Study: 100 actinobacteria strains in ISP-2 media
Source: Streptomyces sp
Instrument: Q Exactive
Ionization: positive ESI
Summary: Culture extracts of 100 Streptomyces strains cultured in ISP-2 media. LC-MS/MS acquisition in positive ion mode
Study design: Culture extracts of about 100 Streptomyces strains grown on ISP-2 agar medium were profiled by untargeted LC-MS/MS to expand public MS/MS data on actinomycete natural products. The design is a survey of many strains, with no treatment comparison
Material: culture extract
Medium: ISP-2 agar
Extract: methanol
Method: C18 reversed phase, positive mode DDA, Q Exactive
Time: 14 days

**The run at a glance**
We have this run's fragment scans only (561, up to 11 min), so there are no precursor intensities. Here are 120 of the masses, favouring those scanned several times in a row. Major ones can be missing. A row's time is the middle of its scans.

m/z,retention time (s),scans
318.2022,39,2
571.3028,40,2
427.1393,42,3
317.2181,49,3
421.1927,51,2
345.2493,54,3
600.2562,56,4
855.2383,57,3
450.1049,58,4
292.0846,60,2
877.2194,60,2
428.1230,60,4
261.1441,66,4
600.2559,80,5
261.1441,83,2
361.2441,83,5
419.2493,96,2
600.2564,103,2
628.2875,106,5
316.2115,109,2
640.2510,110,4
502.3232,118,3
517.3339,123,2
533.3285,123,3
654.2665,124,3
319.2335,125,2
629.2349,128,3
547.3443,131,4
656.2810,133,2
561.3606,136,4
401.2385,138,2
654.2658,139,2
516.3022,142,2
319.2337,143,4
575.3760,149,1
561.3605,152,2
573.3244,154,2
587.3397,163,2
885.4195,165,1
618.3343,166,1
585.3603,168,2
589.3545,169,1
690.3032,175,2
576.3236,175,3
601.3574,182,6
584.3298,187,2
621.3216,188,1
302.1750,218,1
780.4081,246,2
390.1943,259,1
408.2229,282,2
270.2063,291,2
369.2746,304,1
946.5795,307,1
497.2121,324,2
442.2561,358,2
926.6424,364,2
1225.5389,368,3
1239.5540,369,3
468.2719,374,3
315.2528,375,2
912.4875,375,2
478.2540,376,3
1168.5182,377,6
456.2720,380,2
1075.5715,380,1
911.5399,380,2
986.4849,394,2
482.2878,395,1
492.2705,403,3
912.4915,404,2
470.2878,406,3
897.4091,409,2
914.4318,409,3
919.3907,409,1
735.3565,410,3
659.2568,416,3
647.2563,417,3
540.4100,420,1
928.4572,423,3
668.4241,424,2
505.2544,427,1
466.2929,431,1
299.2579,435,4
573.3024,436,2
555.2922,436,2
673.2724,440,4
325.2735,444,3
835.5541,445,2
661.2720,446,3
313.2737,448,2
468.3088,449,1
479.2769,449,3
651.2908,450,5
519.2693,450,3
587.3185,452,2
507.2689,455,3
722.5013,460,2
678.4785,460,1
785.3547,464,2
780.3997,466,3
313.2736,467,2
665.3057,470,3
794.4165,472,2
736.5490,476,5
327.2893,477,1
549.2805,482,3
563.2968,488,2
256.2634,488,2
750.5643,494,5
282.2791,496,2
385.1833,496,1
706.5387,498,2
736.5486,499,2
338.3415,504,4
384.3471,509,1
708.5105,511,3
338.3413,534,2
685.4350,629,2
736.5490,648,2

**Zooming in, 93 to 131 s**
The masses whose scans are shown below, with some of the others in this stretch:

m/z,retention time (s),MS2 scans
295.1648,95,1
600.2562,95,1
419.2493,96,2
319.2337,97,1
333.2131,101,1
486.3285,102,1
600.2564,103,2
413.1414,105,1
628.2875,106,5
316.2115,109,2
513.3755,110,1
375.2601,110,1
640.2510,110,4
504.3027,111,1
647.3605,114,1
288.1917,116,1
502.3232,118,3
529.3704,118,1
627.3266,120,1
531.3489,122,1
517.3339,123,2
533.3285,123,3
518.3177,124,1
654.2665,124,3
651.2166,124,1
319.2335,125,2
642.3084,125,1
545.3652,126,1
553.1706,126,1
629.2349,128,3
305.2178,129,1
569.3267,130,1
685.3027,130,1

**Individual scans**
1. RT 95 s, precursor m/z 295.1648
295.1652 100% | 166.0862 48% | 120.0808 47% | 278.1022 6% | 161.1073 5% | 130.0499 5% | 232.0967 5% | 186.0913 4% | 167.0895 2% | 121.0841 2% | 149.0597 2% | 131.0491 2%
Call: Ion C15H23N2O4+, likely [M+H]+ of C15H22N2O4; structure open. Class: Carboxylic acids and derivatives.
Assigned peaks:
295.1652: precursor
232.0967: C13H14NO3+
186.0913: C12H12NO+
166.0862: C9H12NO2+
161.1073: C10H13N2+
130.0499: C5H8NO3+
120.0808: C8H10N+

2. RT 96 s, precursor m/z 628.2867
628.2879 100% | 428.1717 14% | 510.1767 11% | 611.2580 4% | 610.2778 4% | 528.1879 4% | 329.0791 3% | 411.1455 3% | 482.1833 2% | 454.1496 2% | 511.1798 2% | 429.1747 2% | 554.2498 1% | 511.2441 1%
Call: Formula C33H40ClF2N5O3 ([M+H]+), rings plus double bonds: 15. No structure assigned.
Assigned peaks:
628.2879: precursor
611.2580: C33H38ClF2N4O3+
610.2778: C33H39ClF2N5O2+
511.2441: C29H34ClF2N4+
482.1833: C29H29ClF2O2+•
454.1496: C25H23ClF2N3O+
329.0791: C16H14ClN4O2+

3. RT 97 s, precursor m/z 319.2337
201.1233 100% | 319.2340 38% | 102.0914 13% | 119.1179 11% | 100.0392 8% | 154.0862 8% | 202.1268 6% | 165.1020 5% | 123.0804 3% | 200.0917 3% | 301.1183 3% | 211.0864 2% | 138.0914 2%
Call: Ion C14H31N4O4+, likely [M+H]+ of C14H30N4O4; structure open.
Possible structures for C14H30N4O4 [M+H]+ (probability):
NCCCCCN(O)C(=O)CCC(=O)NCCCCCNO (in silico) 0.15
NCCCCCN(O)C(=O)CCC(=O)N(O)CCCCCN (in silico) 0.06
none of these 0.79
Assigned peaks:
319.2340: precursor
201.1233: C9H17N2O3+
165.1020: C9H13N2O+
154.0862: C8H12NO2+
119.1179: C5H15N2O+
102.0914: C5H12NO+
100.0392: C4H6NO2+

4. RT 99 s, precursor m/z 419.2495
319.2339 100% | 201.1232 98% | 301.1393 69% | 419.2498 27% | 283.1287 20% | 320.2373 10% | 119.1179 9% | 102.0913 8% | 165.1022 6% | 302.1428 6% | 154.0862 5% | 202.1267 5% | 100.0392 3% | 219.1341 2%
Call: [M+H]+ of C18H34N4O7; best candidate, uncertain: bisucaberin B, NCCCCCN(O)C(=O)CCC(=O)NCCCCCN(O)C(=O)CCC(=O)O. Class: Fatty Acyls.
Possible structures for C18H34N4O7 [M+H]+ (probability):
bisucaberin B, NCCCCCN(O)C(=O)CCC(=O)NCCCCCN(O)C(=O)CCC(=O)O 0.60
none of these 0.40
Assigned peaks:
419.2498: precursor
319.2339: C14H31N4O4+
301.1393: C13H21N2O6+
201.1232: C9H17N2O3+
165.1022: C9H13N2O+
154.0862: C8H12NO2+
119.1179: C5H15N2O+
102.0913: C5H12NO+

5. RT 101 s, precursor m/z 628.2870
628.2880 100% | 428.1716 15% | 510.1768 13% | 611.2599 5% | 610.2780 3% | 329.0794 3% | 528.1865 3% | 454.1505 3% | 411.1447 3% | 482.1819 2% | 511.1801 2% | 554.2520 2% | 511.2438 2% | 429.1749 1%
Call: Mass differences fit NH3 to 611.2599, H2O to 610.2780. Formula candidates: C32H42N3O10+ 0.43. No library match.

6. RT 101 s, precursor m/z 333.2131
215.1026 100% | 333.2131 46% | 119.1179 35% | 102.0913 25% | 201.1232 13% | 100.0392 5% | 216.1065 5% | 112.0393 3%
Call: Ion C14H29N4O5+, likely [M+H]+ of C14H28N4O5; structure open.
Possible structures for C14H28N4O5 [M+H]+ (probability):
NCCCCCN(O)C(=O)CCC(=O)NCCCCC[N+](=O)[O-] (in silico) 0.18
none of these 0.82
Assigned peaks:
333.2131: precursor
215.1026: C9H15N2O4+
201.1232: C9H17N2O3+
119.1179: C5H15N2O+
102.0913: C5H12NO+
100.0392: C4H6NO2+

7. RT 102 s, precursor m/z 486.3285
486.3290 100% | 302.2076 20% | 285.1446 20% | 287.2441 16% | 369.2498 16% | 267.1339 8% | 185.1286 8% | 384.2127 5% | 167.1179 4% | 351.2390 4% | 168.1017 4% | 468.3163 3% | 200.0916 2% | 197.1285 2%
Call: Ion C23H44N5O6+, likely [M+H]+ of C23H43N5O6; structure open.
Possible structures for C23H43N5O6 [M+H]+ (probability):
CC(C)C(NC(=O)CCC(=O)NCCCCCNC(=O)CCC(=O)NCCCCCN)C(=O)O (in silico) 0.20
none of these 0.80
Assigned peaks:
486.3290: precursor
468.3163: C23H42N5O5+
384.2127: C18H30N3O6+
369.2498: C18H33N4O4+
351.2390: C18H31N4O3+
302.2076: C14H28N3O4+
287.2441: C14H31N4O2+
285.1446: C13H21N2O5+
267.1339: C13H19N2O4+
200.0916: C9H14NO4+
197.1285: C10H17N2O2+
185.1286: C9H17N2O2+
168.1017: C9H14NO2+
167.1179: C9H15N2O+

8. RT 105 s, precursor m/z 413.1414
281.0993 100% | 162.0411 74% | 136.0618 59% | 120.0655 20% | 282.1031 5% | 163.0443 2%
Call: [M+H]+, C15H20N6O8, CC(O)C(NC(=O)Nc1ncnc2c1ncn2C1OC(CO)C(O)C1O)C(=O)O, N6-Threonylcarbamoyladenosine [level 2].
Assigned peaks:
281.0993: C10H13N6O4+
162.0411: C6H4N5O+
136.0618: C5H6N5+ protonated adenine
120.0655: C4H10NO3+

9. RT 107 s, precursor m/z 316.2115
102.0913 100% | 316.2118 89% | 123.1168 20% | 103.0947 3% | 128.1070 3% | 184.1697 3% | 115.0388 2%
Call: Ion C16H30NO5+, likely [M+H]+ of C16H29NO5; structure open.
Possible structures for C16H29NO5 [M+H]+ (probability):
COC(=O)CCC(=O)OCCN1C(C)(C)CC(O)CC1(C)C 0.11
CC1(C)CC(OC(=O)CCCC(=O)O)CC(C)(C)N1CCO (in silico) 0.03
COC(=O)CCC(=O)OC1CC(C)(C)N(CCO)C(C)(C)C1 (in silico) 0.03
none of these 0.83
Assigned peaks:
316.2118: precursor
123.1168: C9H15+
102.0913: C5H12NO+

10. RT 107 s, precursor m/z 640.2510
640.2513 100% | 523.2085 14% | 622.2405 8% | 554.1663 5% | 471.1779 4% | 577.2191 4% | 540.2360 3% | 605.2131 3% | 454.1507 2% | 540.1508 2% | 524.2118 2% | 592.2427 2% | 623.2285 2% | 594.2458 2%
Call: Mass differences fit H2O to 622.2405, H2O + NH3 to 605.2131, CH2O2 to 594.2458. Formula candidates: C32H38N3O11+ 0.16. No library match.

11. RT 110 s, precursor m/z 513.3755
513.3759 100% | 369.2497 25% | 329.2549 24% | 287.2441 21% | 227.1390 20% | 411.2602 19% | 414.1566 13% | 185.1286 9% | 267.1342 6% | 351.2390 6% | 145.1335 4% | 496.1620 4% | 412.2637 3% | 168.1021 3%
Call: [M+H]+ of C25H48N6O5; best candidate, uncertain: CC(=O)NCCCCCNC(=O)CCC(=O)NCCCCCNC(=O)CCC(=O)NCCCCCN.
Possible structures for C25H48N6O5 [M+H]+ (probability):
CC(=O)NCCCCCNC(=O)CCC(=O)NCCCCCNC(=O)CCC(=O)NCCCCCN 0.57
none of these 0.43
Assigned peaks:
513.3759: precursor
411.2602: C20H35N4O5+
369.2497: C18H33N4O4+
351.2390: C18H31N4O3+
329.2549: C16H33N4O3+
287.2441: C14H31N4O2+
227.1390: C11H19N2O3+
185.1286: C9H17N2O2+
168.1021: C9H14NO2+
145.1335: C7H17N2O+

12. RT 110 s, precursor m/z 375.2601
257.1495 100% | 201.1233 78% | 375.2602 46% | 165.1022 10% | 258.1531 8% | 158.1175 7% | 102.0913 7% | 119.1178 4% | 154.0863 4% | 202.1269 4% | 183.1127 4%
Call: Ion C17H35N4O5+, likely [M+H]+ of C17H34N4O5; structure open.
Possible structures for C17H34N4O5 [M+H]+ (probability):
CCC(=O)N(O)CCCCCNC(=O)CCC(=O)N(O)CCCCCN (in silico) 0.19
none of these 0.81
Assigned peaks:
375.2602: precursor
257.1495: C12H21N2O4+
201.1233: C9H17N2O3+
165.1022: C9H13N2O+
158.1175: C8H16NO2+
119.1178: C5H15N2O+
102.0913: C5H12NO+

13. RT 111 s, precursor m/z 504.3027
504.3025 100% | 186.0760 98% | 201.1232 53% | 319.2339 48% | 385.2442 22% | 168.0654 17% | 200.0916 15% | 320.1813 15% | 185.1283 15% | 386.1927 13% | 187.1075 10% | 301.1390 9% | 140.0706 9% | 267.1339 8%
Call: Small ions: 168.0654 C8H10NO3+, 140.0706 C7H10NO2+. No confident formula. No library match.

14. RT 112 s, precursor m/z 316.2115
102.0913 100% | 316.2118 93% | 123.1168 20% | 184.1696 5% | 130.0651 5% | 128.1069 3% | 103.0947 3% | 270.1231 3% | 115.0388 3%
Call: Ion C16H30NO5+, likely [M+H]+ of C16H29NO5; structure open. Class: Fatty Acyls.
Possible structures for C16H29NO5 [M+H]+ (probability):
COC(=O)CCC(=O)OCCN1C(C)(C)CC(O)CC1(C)C 0.11
CC1(C)CC(OC(=O)CCCC(=O)O)CC(C)(C)N1CCO (in silico) 0.03
COC(=O)CCC(=O)OC1CC(C)(C)N(CCO)C(C)(C)C1 (in silico) 0.03
none of these 0.83
Assigned peaks:
316.2118: precursor
184.1696: C11H22NO+
130.0651: C9H8N+
123.1168: C9H15+
102.0913: C5H12NO+

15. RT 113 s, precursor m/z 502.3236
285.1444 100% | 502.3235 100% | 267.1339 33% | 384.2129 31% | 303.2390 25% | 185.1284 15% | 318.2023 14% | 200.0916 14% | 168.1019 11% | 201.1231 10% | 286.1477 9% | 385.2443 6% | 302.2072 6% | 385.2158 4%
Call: Ion C23H44N5O7+, likely [M+H]+ of C23H43N5O7; structure open.
Assigned peaks:
502.3235: precursor
385.2443: C18H33N4O5+
384.2129: C18H30N3O6+
318.2023: C14H28N3O5+
303.2390: C14H31N4O3+
302.2072: C14H28N3O4+
285.1444: C13H21N2O5+
267.1339: C13H19N2O4+
201.1231: C9H17N2O3+
200.0916: C9H14NO4+
185.1284: C9H17N2O2+
168.1019: C9H14NO2+

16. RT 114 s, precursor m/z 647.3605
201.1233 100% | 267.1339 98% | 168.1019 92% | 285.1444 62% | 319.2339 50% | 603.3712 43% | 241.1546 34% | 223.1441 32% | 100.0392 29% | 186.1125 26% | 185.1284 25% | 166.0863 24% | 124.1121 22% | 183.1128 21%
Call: Best ion formula, uncertain: C28H51N6O11+.
Assigned peaks:
603.3712: C27H51N6O9+
319.2339: C14H31N4O4+
285.1444: C13H21N2O5+
267.1339: C13H19N2O4+
241.1546: C12H21N2O3+
223.1441: C12H19N2O2+
201.1233: C9H17N2O3+
186.1125: C9H16NO3+
185.1284: C9H17N2O2+
183.1128: C9H15N2O2+
168.1019: C9H14NO2+
166.0863: C9H12NO2+
124.1121: C8H14N+
100.0392: C4H6NO2+

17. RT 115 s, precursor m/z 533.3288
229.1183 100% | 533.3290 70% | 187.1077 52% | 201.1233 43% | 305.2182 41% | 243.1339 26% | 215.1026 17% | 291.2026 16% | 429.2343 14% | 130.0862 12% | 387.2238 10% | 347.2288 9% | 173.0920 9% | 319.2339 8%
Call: Ion C23H45N6O8+, likely [M+H]+ of C23H44N6O8; structure open.
Assigned peaks:
533.3290: precursor
429.2343: C19H33N4O7+
387.2238: C17H31N4O6+
347.2288: C15H31N4O5+
319.2339: C14H31N4O4+
305.2182: C13H29N4O4+
291.2026: C12H27N4O4+
243.1339: C11H19N2O4+
229.1183: C10H17N2O4+
215.1026: C9H15N2O4+
201.1233: C9H17N2O3+
187.1077: C8H15N2O3+
173.0920: C7H13N2O3+
130.0862: C6H12NO2+

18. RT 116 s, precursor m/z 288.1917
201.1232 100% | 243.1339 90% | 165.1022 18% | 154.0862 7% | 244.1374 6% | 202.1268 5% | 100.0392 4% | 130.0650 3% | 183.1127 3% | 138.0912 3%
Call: Ion C13H26N3O4+, likely [M+H]+ of C13H25N3O4; structure open. A better scan would help confirm this.
Possible structures for C13H25N3O4 [M+H]+ (probability):
Val-Gly-Ile, CCC(C)C(NC(=O)CNC(=O)C(N)C(C)C)C(=O)O 0.13
Val-Gly-Leu, CC(C)CC(NC(=O)CNC(=O)C(N)C(C)C)C(=O)O 0.04
none of these 0.83
Assigned peaks:
243.1339: C11H19N2O4+
201.1232: C9H17N2O3+
154.0862: C8H12NO2+
100.0392: C4H6NO2+

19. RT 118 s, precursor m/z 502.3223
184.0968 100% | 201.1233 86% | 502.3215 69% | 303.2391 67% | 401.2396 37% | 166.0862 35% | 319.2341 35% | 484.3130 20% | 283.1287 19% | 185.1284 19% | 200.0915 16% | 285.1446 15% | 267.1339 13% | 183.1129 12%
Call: [M+H]+ of C23H43N5O7; best candidate, uncertain: NCCCCCN(O)C(=O)CCC(=O)NCCCCCN(O)C(=O)CCC(=O)NCCCCC=O. Class: Fatty Acyls.
Possible structures for C23H43N5O7 [M+H]+ (probability):
NCCCCCN(O)C(=O)CCC(=O)NCCCCCN(O)C(=O)CCC(=O)NCCCCC=O 0.68
none of these 0.32
Assigned peaks:
502.3215: precursor
484.3130: C23H42N5O6+
401.2396: C18H33N4O6+
319.2341: C14H31N4O4+
303.2391: C14H31N4O3+
285.1446: C13H21N2O5+
283.1287: C13H19N2O5+
267.1339: C13H19N2O4+
201.1233: C9H17N2O3+
200.0915: C9H14NO4+
185.1284: C9H17N2O2+
184.0968: C9H14NO3+
183.1129: C9H15N2O2+
166.0862: C9H12NO2+

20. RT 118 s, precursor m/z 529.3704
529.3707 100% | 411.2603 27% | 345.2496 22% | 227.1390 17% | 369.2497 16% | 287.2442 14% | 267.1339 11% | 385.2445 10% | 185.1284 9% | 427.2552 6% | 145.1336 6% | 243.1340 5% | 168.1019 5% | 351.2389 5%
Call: Ion C25H49N6O6+, likely [M+H]+ of C25H48N6O6; structure open.
Possible structures for C25H48N6O6 [M+H]+ (probability):
CC(=O)NCCCCCNC(=O)CCC(=O)NCCCCCNC(=O)CCC(=O)N(O)CCCCCN (in silico) 0.05
CC(=O)NCCCCCNC(=O)CCC(=O)N(O)CCCCCNC(=O)CCC(=O)NCCCCCN (in silico) 0.04
CC(=O)NCCCCCNC(=O)CCC(=O)NCCCCCNC(=O)CCC(=O)NCCCCCNO 0.03
none of these 0.88
Assigned peaks:
529.3707: precursor
427.2552: C20H35N4O6+
411.2603: C20H35N4O5+
385.2445: C18H33N4O5+
369.2497: C18H33N4O4+
351.2389: C18H31N4O3+
345.2496: C16H33N4O4+
287.2442: C14H31N4O2+
267.1339: C13H19N2O4+
243.1340: C11H19N2O4+
227.1390: C11H19N2O3+
185.1284: C9H17N2O2+
168.1019: C9H14NO2+
145.1336: C7H17N2O+

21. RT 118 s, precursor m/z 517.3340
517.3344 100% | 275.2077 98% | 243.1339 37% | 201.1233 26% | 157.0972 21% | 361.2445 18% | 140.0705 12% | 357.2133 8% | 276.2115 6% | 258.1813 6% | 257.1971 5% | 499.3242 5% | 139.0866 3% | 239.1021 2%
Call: Ion C23H45N6O7+, likely [M+H]+ of C23H44N6O7; structure open.
Assigned peaks:
517.3344: precursor
499.3242: C23H43N6O6+
361.2445: C16H33N4O5+
357.2133: C16H29N4O5+
275.2077: C12H27N4O3+
258.1813: C12H24N3O3+
257.1971: C12H25N4O2+
243.1339: C11H19N2O4+
201.1233: C9H17N2O3+
157.0972: C7H13N2O2+
140.0705: C7H10NO2+

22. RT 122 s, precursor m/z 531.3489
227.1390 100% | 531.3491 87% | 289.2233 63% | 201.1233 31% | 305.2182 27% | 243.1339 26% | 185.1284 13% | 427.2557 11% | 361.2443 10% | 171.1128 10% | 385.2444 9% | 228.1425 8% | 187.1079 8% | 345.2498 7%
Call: Ion C24H47N6O7+, likely [M+H]+ of C24H46N6O7; structure open. Class: Fatty Acyls.
Possible structures for C24H46N6O7 [M+H]+ (probability):
CC(=O)NCCCCCNC(=O)CCC(=O)N(O)CCCCCNC(=O)CCC(=O)N(O)CCCCN (in silico) 0.07
CC(=O)N(O)CCCCCNC(=O)CCC(=O)N(O)CCCCCNC(=O)CCC(=O)NCCCCN (in silico) 0.05
none of these 0.88
Assigned peaks:
531.3491: precursor
427.2557: C20H35N4O6+
385.2444: C18H33N4O5+
361.2443: C16H33N4O5+
345.2498: C16H33N4O4+
305.2182: C13H29N4O4+
289.2233: C13H29N4O3+
243.1339: C11H19N2O4+
227.1390: C11H19N2O3+
201.1233: C9H17N2O3+
187.1079: C8H15N2O3+
185.1284: C9H17N2O2+
171.1128: C8H15N2O2+

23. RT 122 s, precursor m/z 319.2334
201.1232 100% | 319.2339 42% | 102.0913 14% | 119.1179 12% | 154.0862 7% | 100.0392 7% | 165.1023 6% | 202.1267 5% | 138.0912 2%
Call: Ion C14H31N4O4+, likely [M+H]+ of C14H30N4O4; structure open.
Possible structures for C14H30N4O4 [M+H]+ (probability):
NCCCCCN(O)C(=O)CCC(=O)NCCCCCNO (in silico) 0.17
NCCCCCN(O)C(=O)CCC(=O)N(O)CCCCCN (in silico) 0.04
none of these 0.79
Assigned peaks:
319.2339: precursor
201.1232: C9H17N2O3+
165.1023: C9H13N2O+
154.0862: C8H12NO2+
119.1179: C5H15N2O+
102.0913: C5H12NO+
100.0392: C4H6NO2+

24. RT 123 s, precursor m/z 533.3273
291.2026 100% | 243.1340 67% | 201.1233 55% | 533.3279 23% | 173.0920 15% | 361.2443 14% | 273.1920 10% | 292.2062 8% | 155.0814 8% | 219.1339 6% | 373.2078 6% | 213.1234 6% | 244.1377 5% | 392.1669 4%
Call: Ion C23H45N6O8+, likely [M+H]+ of C23H44N6O8; structure open.
Possible structures for C23H44N6O8 [M+H]+ (probability):
CC(=O)N(O)CCCCCNC(=O)CCC(=O)N(O)CCCCCNC(=O)CCC(=O)N(O)CCCN (in silico) 0.10
none of these 0.90
Assigned peaks:
533.3279: precursor
373.2078: C16H29N4O6+
361.2443: C16H33N4O5+
291.2026: C12H27N4O4+
273.1920: C12H25N4O3+
243.1340: C11H19N2O4+
219.1339: C9H19N2O4+
213.1234: C10H17N2O3+
201.1233: C9H17N2O3+
173.0920: C7H13N2O3+
155.0814: C7H11N2O2+

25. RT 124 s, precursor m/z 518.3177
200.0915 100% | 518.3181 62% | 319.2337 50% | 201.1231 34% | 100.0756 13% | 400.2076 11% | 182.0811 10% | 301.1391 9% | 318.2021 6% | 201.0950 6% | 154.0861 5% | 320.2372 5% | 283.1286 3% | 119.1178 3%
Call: Ion C23H44N5O8+, likely [M+H]+ of C23H43N5O8; structure open.
Possible structures for C23H43N5O8 [M+H]+ (probability):
NCCCCCN(O)C(=O)CCC(=O)NCCCCCN(O)C(=O)CCC(=O)NCCCCC(=O)O (in silico) 0.09
CC(C)C(NC(=O)CCC(=O)N(O)CCCCCNC(=O)CCC(=O)N(O)CCCCCN)C(=O)O (in silico) 0.08
none of these 0.83
Assigned peaks:
518.3181: precursor
400.2076: C18H30N3O7+
319.2337: C14H31N4O4+
318.2021: C14H28N3O5+
301.1391: C13H21N2O6+
201.1231: C9H17N2O3+
200.0915: C9H14NO4+
182.0811: C9H12NO3+
154.0861: C8H12NO2+
100.0756: C5H10NO+

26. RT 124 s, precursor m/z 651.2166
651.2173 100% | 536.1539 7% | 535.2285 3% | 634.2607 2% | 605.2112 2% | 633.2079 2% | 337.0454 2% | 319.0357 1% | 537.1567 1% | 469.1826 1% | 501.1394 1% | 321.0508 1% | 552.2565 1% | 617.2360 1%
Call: Mass differences fit H2O to 633.2079, CH2O2 to 605.2112. No confident formula. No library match.

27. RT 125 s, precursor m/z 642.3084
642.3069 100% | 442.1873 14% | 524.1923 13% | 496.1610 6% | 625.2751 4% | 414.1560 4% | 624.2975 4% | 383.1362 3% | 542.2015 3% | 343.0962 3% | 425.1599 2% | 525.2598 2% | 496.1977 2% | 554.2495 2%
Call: Mass differences fit H2O to 624.2975. No confident formula. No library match.

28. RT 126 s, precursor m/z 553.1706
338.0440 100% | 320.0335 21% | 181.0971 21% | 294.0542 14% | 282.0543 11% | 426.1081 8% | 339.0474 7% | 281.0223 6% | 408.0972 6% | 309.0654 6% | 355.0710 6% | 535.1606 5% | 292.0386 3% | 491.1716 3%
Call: Formula candidates: C30H25N4O7+ 0.09. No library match.

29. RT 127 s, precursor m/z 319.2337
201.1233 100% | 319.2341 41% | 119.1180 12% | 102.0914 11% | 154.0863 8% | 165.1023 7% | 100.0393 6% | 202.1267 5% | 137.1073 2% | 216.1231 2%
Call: Ion formula C14H31N4O4+; adduct and structure open. Possibly formed in the source.
Assigned peaks:
319.2341: precursor
201.1233: C9H17N2O3+
165.1023: C9H13N2O+
154.0863: C8H12NO2+
119.1180: C5H15N2O+
102.0914: C5H12NO+
100.0393: C4H6NO2+

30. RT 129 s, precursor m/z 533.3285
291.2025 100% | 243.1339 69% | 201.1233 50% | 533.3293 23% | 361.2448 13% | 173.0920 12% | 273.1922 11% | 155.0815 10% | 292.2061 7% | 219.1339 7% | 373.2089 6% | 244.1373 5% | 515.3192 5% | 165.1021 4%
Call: Ion C23H45N6O8+, likely [M+H]+ of C23H44N6O8; structure open.
Possible structures for C23H44N6O8 [M+H]+ (probability):
CC(=O)N(O)CCCCCNC(=O)CCC(=O)N(O)CCCCCNC(=O)CCC(=O)N(O)CCCN (in silico) 0.10
none of these 0.90
Assigned peaks:
533.3293: precursor
515.3192: C23H43N6O7+
373.2089: C16H29N4O6+
361.2448: C16H33N4O5+
291.2025: C12H27N4O4+
273.1922: C12H25N4O3+
243.1339: C11H19N2O4+
219.1339: C9H19N2O4+
201.1233: C9H17N2O3+
173.0920: C7H13N2O3+
155.0815: C7H11N2O2+

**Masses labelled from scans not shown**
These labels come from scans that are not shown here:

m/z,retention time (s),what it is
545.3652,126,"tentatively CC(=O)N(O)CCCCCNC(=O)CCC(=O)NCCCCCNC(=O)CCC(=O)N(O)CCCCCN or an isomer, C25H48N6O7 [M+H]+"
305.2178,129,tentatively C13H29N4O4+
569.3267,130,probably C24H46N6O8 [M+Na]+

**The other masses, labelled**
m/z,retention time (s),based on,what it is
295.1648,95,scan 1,probably C15H22N2O4 [M+H]+
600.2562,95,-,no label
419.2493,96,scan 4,"tentatively bisucaberin B, C18H34N4O7 [M+H]+"
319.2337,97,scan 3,probably C14H30N4O4 [M+H]+
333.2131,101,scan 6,probably C14H28N4O5 [M+H]+
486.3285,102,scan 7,probably C23H43N5O6 [M+H]+
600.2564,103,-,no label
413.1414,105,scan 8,"putatively N6-Threonylcarbamoyladenosine, C15H20N6O8 [M+H]+"
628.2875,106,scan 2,probably C33H40ClF2N5O3 [M+H]+
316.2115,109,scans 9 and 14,probably C16H29NO5 [M+H]+
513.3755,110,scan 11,"tentatively CC(=O)NCCCCCNC(=O)CCC(=O)NCCCCCNC(=O)CCC(=O)NCCCCCN, C25H48N6O5 [M+H]+, usually a lab contaminant"
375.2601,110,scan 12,probably C17H34N4O5 [M+H]+
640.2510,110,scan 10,no label
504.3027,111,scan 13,no label
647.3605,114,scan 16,tentatively C28H51N6O11+
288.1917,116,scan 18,probably C13H25N3O4 [M+H]+
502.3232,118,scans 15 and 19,"tentatively NCCCCCN(O)C(=O)CCC(=O)NCCCCCN(O)C(=O)CCC(=O)NCCCCC=O, C23H43N5O7 [M+H]+"
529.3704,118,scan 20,probably C25H48N6O6 [M+H]+
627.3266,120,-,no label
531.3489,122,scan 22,probably C24H46N6O7 [M+H]+
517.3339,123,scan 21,probably C23H44N6O7 [M+H]+
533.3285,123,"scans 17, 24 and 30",probably C23H44N6O8 [M+H]+
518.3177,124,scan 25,probably C23H43N5O8 [M+H]+
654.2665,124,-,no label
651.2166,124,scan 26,no label
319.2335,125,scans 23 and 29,probably C14H30N4O4 [M+H]+
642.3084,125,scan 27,no label
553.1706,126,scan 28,no label
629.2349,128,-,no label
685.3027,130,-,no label